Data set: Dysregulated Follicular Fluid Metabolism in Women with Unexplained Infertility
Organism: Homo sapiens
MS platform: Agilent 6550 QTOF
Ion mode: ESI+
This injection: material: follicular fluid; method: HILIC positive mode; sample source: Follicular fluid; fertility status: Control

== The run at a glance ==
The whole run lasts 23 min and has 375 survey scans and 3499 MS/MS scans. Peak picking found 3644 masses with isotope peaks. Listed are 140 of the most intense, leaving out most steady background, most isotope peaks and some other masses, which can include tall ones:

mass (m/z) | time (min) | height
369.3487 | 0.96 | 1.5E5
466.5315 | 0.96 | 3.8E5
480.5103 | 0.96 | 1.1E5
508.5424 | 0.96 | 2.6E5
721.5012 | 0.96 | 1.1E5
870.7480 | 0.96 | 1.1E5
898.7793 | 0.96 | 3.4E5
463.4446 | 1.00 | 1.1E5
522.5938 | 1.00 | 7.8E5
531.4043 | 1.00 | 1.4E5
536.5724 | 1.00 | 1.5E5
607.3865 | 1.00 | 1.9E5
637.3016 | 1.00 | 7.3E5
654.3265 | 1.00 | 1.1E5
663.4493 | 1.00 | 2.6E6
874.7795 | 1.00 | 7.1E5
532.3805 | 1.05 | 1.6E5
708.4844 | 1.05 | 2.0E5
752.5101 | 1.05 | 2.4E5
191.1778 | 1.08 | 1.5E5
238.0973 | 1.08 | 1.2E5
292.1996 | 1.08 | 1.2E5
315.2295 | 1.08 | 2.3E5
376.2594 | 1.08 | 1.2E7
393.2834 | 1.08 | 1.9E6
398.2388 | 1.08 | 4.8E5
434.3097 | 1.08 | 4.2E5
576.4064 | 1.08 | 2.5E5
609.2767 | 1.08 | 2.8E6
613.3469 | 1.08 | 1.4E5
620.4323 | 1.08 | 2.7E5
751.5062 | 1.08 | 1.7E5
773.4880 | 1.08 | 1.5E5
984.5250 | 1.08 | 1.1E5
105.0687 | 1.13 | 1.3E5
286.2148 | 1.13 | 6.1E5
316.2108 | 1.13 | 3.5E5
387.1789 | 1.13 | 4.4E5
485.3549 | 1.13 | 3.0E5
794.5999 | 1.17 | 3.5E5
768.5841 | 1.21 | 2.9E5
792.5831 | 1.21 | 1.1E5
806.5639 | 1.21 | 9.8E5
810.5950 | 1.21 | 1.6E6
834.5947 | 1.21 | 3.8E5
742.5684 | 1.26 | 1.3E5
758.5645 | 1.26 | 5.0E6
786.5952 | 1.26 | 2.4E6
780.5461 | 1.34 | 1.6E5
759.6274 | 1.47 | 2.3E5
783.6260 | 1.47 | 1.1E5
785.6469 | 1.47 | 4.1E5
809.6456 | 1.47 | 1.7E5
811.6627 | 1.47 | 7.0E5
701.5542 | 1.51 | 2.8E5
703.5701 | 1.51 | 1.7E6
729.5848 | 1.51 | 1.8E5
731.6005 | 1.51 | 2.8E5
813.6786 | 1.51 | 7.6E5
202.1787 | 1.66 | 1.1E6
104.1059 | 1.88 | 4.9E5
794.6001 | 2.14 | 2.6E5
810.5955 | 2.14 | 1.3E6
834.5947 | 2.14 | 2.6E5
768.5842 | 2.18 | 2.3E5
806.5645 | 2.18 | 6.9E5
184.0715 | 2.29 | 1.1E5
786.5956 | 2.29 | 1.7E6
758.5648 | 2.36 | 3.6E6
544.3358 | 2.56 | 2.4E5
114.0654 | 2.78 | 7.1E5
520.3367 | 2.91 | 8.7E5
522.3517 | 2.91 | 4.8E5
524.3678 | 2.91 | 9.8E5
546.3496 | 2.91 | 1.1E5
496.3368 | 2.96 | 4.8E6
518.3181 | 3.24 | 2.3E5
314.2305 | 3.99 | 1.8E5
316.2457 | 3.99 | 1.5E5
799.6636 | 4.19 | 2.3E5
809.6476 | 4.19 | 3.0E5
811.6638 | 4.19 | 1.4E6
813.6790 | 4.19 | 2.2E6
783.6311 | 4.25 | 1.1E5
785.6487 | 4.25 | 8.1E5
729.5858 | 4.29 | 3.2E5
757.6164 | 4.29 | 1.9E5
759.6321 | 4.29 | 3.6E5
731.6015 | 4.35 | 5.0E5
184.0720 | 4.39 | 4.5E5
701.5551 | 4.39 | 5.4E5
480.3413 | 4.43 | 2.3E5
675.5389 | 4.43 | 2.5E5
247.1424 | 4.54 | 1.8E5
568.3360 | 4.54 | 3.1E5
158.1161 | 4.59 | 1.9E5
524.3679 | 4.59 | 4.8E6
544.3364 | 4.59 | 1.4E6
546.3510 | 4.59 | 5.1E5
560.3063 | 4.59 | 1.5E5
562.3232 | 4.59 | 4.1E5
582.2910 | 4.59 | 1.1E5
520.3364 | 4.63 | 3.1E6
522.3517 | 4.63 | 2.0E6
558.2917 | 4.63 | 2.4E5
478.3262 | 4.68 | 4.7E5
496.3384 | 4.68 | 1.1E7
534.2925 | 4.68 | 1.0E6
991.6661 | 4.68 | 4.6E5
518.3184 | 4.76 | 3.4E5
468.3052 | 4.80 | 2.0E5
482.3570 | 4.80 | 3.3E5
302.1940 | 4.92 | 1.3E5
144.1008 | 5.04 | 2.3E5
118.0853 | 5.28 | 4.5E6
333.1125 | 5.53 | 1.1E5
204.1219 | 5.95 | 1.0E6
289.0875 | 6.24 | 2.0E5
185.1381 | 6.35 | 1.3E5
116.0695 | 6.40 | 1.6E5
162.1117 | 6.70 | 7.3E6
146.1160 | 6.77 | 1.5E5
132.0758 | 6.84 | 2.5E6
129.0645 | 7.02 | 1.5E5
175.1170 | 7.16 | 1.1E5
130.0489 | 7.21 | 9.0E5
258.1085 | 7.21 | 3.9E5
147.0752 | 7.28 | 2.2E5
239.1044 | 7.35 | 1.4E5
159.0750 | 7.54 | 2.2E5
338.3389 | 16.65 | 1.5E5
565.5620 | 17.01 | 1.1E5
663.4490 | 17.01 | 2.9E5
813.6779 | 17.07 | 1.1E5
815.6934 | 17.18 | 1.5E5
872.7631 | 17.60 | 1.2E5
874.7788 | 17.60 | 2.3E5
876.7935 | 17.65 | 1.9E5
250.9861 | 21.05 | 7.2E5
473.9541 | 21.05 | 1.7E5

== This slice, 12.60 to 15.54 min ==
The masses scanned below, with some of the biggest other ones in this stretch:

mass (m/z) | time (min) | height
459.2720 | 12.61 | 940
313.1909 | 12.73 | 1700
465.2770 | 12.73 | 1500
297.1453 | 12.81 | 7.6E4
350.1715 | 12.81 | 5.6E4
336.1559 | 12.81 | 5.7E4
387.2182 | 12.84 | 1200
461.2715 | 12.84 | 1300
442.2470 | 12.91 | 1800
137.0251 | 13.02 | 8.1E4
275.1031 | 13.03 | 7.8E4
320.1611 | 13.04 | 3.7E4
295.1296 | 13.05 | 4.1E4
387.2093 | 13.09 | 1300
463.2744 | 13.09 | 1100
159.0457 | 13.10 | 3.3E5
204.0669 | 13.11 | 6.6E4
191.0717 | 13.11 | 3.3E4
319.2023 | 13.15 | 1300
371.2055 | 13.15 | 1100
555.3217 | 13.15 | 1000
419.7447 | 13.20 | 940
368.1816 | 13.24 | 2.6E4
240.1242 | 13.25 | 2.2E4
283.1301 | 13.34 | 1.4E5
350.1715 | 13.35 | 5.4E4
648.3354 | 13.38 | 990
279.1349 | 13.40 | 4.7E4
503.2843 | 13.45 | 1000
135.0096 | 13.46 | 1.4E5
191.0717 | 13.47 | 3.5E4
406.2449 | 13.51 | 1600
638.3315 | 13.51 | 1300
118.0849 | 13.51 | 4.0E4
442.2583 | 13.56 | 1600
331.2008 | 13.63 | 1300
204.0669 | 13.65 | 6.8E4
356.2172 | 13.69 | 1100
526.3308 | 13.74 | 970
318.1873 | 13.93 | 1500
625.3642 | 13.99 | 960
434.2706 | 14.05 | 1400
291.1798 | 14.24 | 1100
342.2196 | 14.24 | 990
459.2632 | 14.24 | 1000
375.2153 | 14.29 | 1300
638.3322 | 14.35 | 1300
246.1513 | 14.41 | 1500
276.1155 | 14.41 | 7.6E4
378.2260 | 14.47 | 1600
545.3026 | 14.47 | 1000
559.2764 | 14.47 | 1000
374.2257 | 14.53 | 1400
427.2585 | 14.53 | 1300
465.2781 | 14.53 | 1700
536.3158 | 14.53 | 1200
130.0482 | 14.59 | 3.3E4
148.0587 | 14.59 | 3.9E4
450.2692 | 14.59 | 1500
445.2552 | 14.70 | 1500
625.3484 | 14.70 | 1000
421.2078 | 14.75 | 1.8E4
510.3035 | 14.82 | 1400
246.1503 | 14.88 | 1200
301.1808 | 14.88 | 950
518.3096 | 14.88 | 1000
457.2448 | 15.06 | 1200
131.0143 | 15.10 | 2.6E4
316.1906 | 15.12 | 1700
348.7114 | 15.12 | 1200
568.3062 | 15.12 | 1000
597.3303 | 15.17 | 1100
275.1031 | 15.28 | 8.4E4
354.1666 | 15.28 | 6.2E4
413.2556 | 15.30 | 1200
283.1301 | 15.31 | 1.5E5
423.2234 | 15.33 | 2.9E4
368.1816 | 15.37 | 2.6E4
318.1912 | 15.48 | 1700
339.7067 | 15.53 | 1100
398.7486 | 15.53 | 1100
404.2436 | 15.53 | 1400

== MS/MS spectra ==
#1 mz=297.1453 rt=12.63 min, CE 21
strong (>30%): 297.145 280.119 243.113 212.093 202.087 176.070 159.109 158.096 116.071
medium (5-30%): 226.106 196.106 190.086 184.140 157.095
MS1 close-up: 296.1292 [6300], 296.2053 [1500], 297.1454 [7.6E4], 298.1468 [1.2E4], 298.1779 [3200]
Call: Precursor loses NH3 to 280.119, 3 H2O to 243.113. No formula scored well. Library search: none.

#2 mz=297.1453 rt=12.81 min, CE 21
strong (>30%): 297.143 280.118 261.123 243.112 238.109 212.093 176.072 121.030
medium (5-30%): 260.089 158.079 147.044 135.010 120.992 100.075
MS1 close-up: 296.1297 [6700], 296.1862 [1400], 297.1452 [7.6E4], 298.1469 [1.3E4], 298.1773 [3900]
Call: Precursor loses NH3 to 280.118, 2 H2O to 261.123. Small ions: 100.075 C5H10NO+. Ranked ion formulas (unconfirmed): C11H25N2O5S+, score 0.28. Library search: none.

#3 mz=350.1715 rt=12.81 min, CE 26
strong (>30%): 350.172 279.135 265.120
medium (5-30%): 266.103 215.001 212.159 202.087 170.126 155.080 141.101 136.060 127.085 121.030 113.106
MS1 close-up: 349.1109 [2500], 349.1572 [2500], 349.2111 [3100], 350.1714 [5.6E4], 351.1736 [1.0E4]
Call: Small ions: 155.080 C7H11N2O2+, 136.060 C5H6N5+, 113.106 C6H13N2+. No formula scored well. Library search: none.

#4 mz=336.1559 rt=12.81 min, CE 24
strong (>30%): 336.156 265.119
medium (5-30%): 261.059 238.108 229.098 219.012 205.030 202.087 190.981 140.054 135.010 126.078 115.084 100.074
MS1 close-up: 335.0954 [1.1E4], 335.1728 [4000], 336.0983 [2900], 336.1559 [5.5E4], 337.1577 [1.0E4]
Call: Ranked ion formulas (unconfirmed): C13H26N3O5S+, score 0.16. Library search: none.

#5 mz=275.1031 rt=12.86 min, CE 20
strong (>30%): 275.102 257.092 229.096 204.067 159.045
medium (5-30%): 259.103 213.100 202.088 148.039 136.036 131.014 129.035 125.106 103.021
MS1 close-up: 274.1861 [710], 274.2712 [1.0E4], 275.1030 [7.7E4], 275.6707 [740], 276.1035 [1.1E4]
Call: Precursor loses H2O to 257.092. Small ions: 125.106 C7H13N2+. No formula scored well. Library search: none.

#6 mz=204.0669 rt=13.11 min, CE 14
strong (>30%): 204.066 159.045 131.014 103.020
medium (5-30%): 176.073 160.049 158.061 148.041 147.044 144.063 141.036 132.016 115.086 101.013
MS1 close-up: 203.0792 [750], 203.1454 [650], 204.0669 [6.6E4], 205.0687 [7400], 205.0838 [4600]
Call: Precursor loses CO to 176.073, CH3NO to 159.045. No formula scored well. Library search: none.

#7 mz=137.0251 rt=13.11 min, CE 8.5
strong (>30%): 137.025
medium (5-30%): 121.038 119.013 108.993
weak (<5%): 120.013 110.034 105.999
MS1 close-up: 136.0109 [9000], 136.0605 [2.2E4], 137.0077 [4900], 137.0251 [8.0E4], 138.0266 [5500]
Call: Tentative composition C4H9O3S+. This scan alone may not settle the call.

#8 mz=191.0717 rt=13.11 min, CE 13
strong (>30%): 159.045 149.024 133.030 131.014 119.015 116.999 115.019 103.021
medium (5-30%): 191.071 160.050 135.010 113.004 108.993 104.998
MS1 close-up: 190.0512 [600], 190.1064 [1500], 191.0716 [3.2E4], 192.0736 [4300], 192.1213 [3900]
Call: Precursor loses CH4O to 159.045, C3H6 to 149.024, C4H8 to 135.010. No formula scored well. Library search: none.

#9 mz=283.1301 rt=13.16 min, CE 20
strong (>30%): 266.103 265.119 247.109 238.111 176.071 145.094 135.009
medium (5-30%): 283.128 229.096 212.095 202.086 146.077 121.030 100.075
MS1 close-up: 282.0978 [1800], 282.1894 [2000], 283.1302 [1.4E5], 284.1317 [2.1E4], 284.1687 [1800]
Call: Likely formula C10H22N2O5S ([M+H]+, ion C10H23N2O5S+). Estimated probability 0.76.
Annotated peaks: 100.075 = C5H10NO+ | 121.030 = C4H9O2S+ | 135.009 = C4H7O3S+ | 212.095 = C10H16N2OS+• | 247.109 = C10H19N2O3S+ (loss of 2 H2O) | 265.119 = C10H21N2O4S+ (loss of H2O) | 266.103 = C10H20NO5S+ (loss of NH3) | 283.128 = precursor

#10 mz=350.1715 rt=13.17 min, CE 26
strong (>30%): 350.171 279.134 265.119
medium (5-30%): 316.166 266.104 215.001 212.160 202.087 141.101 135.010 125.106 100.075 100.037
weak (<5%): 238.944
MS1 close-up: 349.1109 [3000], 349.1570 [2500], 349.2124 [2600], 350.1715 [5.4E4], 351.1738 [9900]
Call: Small ions: 141.101 C7H13N2O+, 125.106 C7H13N2+, 100.075 C5H10NO+. Ranked ion formulas (unconfirmed): C14H28N3O5S+, score 0.21. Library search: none.

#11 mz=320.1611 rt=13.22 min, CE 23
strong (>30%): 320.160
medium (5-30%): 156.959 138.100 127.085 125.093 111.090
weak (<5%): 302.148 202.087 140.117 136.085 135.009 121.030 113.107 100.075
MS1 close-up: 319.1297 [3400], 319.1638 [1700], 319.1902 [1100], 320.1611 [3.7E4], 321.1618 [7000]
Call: Small ions: 136.085 C7H10N3+, 127.085 C6H11N2O+, 111.090 C6H11N2+, 100.075 C5H10NO+. No formula scored well. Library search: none.

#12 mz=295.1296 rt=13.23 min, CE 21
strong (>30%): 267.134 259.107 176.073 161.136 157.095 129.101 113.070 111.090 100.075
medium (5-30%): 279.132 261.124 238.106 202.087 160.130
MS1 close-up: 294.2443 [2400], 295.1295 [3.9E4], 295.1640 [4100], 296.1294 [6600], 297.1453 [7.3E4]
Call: Precursor loses CO to 267.134. Small ions: 129.101 C6H13N2O+, 113.070 C5H9N2O+, 111.090 C6H11N2+, 100.075 C5H10NO+. No formula scored well. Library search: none.

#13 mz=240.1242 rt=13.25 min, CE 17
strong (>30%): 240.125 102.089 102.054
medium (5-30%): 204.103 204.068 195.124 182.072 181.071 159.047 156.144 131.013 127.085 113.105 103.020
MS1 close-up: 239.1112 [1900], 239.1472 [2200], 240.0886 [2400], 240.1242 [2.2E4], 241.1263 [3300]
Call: Precursor loses 2 H2O to 204.103. No formula scored well. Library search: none.

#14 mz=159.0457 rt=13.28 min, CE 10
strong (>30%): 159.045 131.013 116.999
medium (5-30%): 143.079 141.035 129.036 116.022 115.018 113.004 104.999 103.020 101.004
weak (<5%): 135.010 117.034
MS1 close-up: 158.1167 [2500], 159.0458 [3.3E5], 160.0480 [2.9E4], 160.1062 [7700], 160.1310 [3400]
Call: Precursor loses H2O to 141.035, C2H4 to 131.013, C3H6 to 116.999, C2H6O to 113.004. No formula scored well. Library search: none.

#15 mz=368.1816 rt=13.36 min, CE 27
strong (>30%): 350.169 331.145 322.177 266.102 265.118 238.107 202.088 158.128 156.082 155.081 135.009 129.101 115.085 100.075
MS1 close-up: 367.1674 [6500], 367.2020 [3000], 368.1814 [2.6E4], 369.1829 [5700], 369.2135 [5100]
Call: Precursor loses CH2O2 to 322.177. Small ions: 100.075 C5H10NO+. No formula scored well. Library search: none.

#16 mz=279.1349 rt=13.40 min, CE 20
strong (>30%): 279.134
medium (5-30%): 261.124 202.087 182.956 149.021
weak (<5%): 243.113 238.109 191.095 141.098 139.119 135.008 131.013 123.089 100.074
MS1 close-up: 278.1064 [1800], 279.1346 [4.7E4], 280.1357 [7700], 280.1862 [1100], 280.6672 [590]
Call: Precursor loses H2O to 261.124, 2 H2O to 243.113. Small ions: 100.074 C5H10NO+. No formula scored well. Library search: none.

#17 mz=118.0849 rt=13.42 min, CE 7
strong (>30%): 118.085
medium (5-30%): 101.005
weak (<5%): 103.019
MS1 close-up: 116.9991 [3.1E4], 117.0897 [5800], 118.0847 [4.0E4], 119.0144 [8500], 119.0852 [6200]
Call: Composition C5H12NO2+; not identified further. This scan alone may not settle the call.

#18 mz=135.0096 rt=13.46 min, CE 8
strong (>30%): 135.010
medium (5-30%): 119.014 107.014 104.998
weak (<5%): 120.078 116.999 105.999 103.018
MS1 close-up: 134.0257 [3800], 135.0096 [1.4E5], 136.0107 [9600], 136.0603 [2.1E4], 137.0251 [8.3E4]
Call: Precursor loses H2O to 116.999, CO to 107.014, CH2O to 104.998. No formula scored well. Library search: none.

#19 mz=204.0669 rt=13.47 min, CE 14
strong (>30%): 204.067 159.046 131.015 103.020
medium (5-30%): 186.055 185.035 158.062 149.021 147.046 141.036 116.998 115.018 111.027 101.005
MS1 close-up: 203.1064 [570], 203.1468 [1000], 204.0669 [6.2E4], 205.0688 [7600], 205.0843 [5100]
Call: Precursor loses CH3NO to 159.046, CH2O2 to 158.062. No formula scored well. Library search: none.

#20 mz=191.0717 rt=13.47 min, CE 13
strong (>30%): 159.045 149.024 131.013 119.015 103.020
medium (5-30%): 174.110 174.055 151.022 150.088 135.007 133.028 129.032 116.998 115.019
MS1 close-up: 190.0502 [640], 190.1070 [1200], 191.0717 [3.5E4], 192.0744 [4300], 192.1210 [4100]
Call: Precursor loses CH4O to 159.045. No formula scored well. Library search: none.

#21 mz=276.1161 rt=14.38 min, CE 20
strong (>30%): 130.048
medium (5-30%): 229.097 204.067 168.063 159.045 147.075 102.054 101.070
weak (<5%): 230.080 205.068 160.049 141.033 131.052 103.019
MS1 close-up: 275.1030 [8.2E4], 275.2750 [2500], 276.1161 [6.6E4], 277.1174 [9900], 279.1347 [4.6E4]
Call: Composition C10H18N3O6+; not identified further. Estimated probability 0.94. Class: Carboxylic acids and derivatives.
Annotated peaks: 101.070 = C4H9N2O+ | 102.054 = C4H8NO2+ | 130.048 = C5H8NO3+ | 147.075 = C5H11N2O3+

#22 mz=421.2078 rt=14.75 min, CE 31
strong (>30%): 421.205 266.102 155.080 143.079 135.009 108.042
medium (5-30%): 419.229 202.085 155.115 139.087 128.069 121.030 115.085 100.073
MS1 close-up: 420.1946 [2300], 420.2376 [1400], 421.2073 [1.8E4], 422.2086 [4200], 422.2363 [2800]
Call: Small ions: 155.080 C7H11N2O2+, 115.085 C5H11N2O+. No formula scored well. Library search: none.

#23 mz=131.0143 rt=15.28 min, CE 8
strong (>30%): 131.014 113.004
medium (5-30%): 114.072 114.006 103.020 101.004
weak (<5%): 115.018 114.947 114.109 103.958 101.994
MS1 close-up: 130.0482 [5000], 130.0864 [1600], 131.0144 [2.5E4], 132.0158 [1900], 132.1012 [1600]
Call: Tentative composition C5H7O2S+. Estimated probability 0.68.
Annotated peaks: 101.004 = C4H5OS+ (loss of CH2O) | 103.020 = C4H7OS+ (loss of CO) | 113.004 = C5H5OS+ (loss of H2O) | 131.014 = precursor

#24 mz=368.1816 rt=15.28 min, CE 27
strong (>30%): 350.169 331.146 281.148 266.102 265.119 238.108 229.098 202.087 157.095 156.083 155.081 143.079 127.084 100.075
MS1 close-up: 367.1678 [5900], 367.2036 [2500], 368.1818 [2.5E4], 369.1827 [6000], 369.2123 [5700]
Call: Small ions: 100.075 C5H10NO+. No formula scored well. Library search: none.

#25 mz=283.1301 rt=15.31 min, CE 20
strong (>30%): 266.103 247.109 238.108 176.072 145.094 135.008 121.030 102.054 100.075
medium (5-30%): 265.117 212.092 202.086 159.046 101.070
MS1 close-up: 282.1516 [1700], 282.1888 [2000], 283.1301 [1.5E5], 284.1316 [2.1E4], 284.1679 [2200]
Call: Likely formula C10H22N2O5S ([M+H]+, ion C10H23N2O5S+). Estimated probability 0.76.
Annotated peaks: 100.075 = C5H10NO+ | 101.070 = C4H9N2O+ | 102.054 = C4H8NO2+ | 121.030 = C4H9O2S+ | 159.046 = C7H11O2S+ | 176.072 = C7H14NO2S+ | 238.108 = C9H20NO4S+ (loss of CH3NO) | 247.109 = C10H19N2O3S+ (loss of 2 H2O) | 266.103 = C10H20NO5S+ (loss of NH3)

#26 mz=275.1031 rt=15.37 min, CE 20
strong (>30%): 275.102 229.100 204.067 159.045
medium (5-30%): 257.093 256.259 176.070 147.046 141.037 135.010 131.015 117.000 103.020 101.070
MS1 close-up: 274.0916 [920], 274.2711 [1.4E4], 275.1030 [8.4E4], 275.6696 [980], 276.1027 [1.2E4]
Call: Precursor loses H2O to 257.093. Small ions: 101.070 C4H9N2O+. No formula scored well. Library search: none.

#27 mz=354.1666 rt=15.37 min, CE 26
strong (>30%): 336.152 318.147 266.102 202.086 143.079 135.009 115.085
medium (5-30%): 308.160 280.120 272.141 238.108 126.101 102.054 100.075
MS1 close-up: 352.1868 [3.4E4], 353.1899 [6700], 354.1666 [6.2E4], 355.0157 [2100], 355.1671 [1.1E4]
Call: Precursor loses CH2O2 to 308.160. Small ions: 126.101 C6H12N3+, 115.085 C5H11N2O+, 102.054 C4H8NO2+, 100.075 C5H10NO+. No formula scored well. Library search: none.

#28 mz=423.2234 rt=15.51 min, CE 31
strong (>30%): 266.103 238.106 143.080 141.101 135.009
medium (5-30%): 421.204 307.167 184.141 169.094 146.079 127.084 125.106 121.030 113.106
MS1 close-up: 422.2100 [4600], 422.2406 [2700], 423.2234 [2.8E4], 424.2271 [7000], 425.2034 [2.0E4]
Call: Small ions: 146.079 C6H12NO3+, 143.080 C6H11N2O2+, 141.101 C7H13N2O+, 125.106 C7H13N2+. No formula scored well. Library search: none.

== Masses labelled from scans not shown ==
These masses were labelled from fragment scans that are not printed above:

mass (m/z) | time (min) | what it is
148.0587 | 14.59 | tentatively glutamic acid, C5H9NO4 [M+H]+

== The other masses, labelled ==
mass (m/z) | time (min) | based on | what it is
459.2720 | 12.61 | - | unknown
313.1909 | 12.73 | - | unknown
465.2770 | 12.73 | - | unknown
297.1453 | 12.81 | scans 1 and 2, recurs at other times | unknown (perhaps background, or a peak's tail)
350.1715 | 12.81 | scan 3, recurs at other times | unknown (perhaps background, or a peak's tail)
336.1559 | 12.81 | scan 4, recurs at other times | unknown (perhaps background, or a peak's tail)
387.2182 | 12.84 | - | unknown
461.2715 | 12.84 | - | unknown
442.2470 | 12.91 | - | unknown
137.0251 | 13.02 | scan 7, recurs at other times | tentatively C4H9O3S+ (perhaps background, or a peak's tail)
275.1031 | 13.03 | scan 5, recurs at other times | unknown (perhaps background, or a peak's tail)
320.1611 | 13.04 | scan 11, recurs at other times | unknown (perhaps background, or a peak's tail)
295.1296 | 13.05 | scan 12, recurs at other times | unknown (perhaps background, or a peak's tail)
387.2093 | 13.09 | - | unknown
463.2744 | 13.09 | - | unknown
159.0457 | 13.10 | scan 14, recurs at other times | unknown (perhaps background, or a peak's tail)
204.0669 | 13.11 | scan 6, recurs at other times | unknown (perhaps background, or a peak's tail)
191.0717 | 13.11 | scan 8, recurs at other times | unknown (perhaps background, or a peak's tail)
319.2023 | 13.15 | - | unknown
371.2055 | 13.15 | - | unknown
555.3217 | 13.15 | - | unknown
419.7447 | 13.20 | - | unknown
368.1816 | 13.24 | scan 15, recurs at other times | unknown (perhaps background, or a peak's tail)
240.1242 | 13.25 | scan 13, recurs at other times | unknown (perhaps background, or a peak's tail)
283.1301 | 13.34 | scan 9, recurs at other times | probably C10H22N2O5S [M+H]+ (perhaps background, or a peak's tail)
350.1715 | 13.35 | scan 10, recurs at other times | unknown (perhaps background, or a peak's tail)
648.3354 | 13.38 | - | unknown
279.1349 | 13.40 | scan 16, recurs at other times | unknown (perhaps background, or a peak's tail)
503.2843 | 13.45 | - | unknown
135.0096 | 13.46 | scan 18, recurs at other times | unknown (perhaps background, or a peak's tail)
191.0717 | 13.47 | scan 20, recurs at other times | unknown (perhaps background, or a peak's tail)
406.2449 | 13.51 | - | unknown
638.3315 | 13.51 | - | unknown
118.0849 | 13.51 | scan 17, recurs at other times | probably C5H12NO2+ (perhaps background, or a peak's tail)
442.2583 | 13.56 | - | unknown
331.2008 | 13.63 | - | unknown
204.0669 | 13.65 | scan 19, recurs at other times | unknown (perhaps background, or a peak's tail)
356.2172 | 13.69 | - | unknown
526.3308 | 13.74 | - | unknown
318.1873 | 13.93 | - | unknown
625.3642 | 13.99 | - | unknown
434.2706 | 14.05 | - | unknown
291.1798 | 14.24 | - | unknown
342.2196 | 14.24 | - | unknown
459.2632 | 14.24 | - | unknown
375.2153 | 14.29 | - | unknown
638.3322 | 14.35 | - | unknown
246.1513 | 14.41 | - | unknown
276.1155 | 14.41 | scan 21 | C10H18N3O6+
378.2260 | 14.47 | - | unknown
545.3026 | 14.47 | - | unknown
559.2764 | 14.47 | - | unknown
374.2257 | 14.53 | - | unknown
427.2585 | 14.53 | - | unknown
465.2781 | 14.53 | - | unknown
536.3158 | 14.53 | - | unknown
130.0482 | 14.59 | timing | probably [M+H-H2O]+ of the molecule that gives 148.0587 (tentatively glutamic acid)
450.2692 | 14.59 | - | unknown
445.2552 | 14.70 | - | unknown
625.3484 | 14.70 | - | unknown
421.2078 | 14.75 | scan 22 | unknown
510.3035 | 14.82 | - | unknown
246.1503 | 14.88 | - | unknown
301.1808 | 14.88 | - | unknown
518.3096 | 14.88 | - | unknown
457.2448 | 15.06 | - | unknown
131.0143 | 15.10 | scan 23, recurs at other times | tentatively C5H7O2S+ (perhaps background, or a peak's tail)
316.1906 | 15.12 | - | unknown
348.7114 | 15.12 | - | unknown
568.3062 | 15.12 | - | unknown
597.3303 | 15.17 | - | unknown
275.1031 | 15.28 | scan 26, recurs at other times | unknown (perhaps background, or a peak's tail)
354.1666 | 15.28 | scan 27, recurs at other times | unknown (perhaps background, or a peak's tail)
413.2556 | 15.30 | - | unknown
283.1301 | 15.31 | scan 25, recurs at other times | probably C10H22N2O5S [M+H]+ (perhaps background, or a peak's tail)
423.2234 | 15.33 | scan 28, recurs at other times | unknown (perhaps background, or a peak's tail)
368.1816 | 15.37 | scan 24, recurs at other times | unknown (perhaps background, or a peak's tail)
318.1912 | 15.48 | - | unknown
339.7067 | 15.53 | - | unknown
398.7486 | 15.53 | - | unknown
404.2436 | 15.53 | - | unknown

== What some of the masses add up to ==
- At 14.59 min, 2 masses probably come from one molecule, tentatively glutamic acid (C5H9NO4): 148.0587 [M+H]+ and 130.0482 [M+H-H2O]+.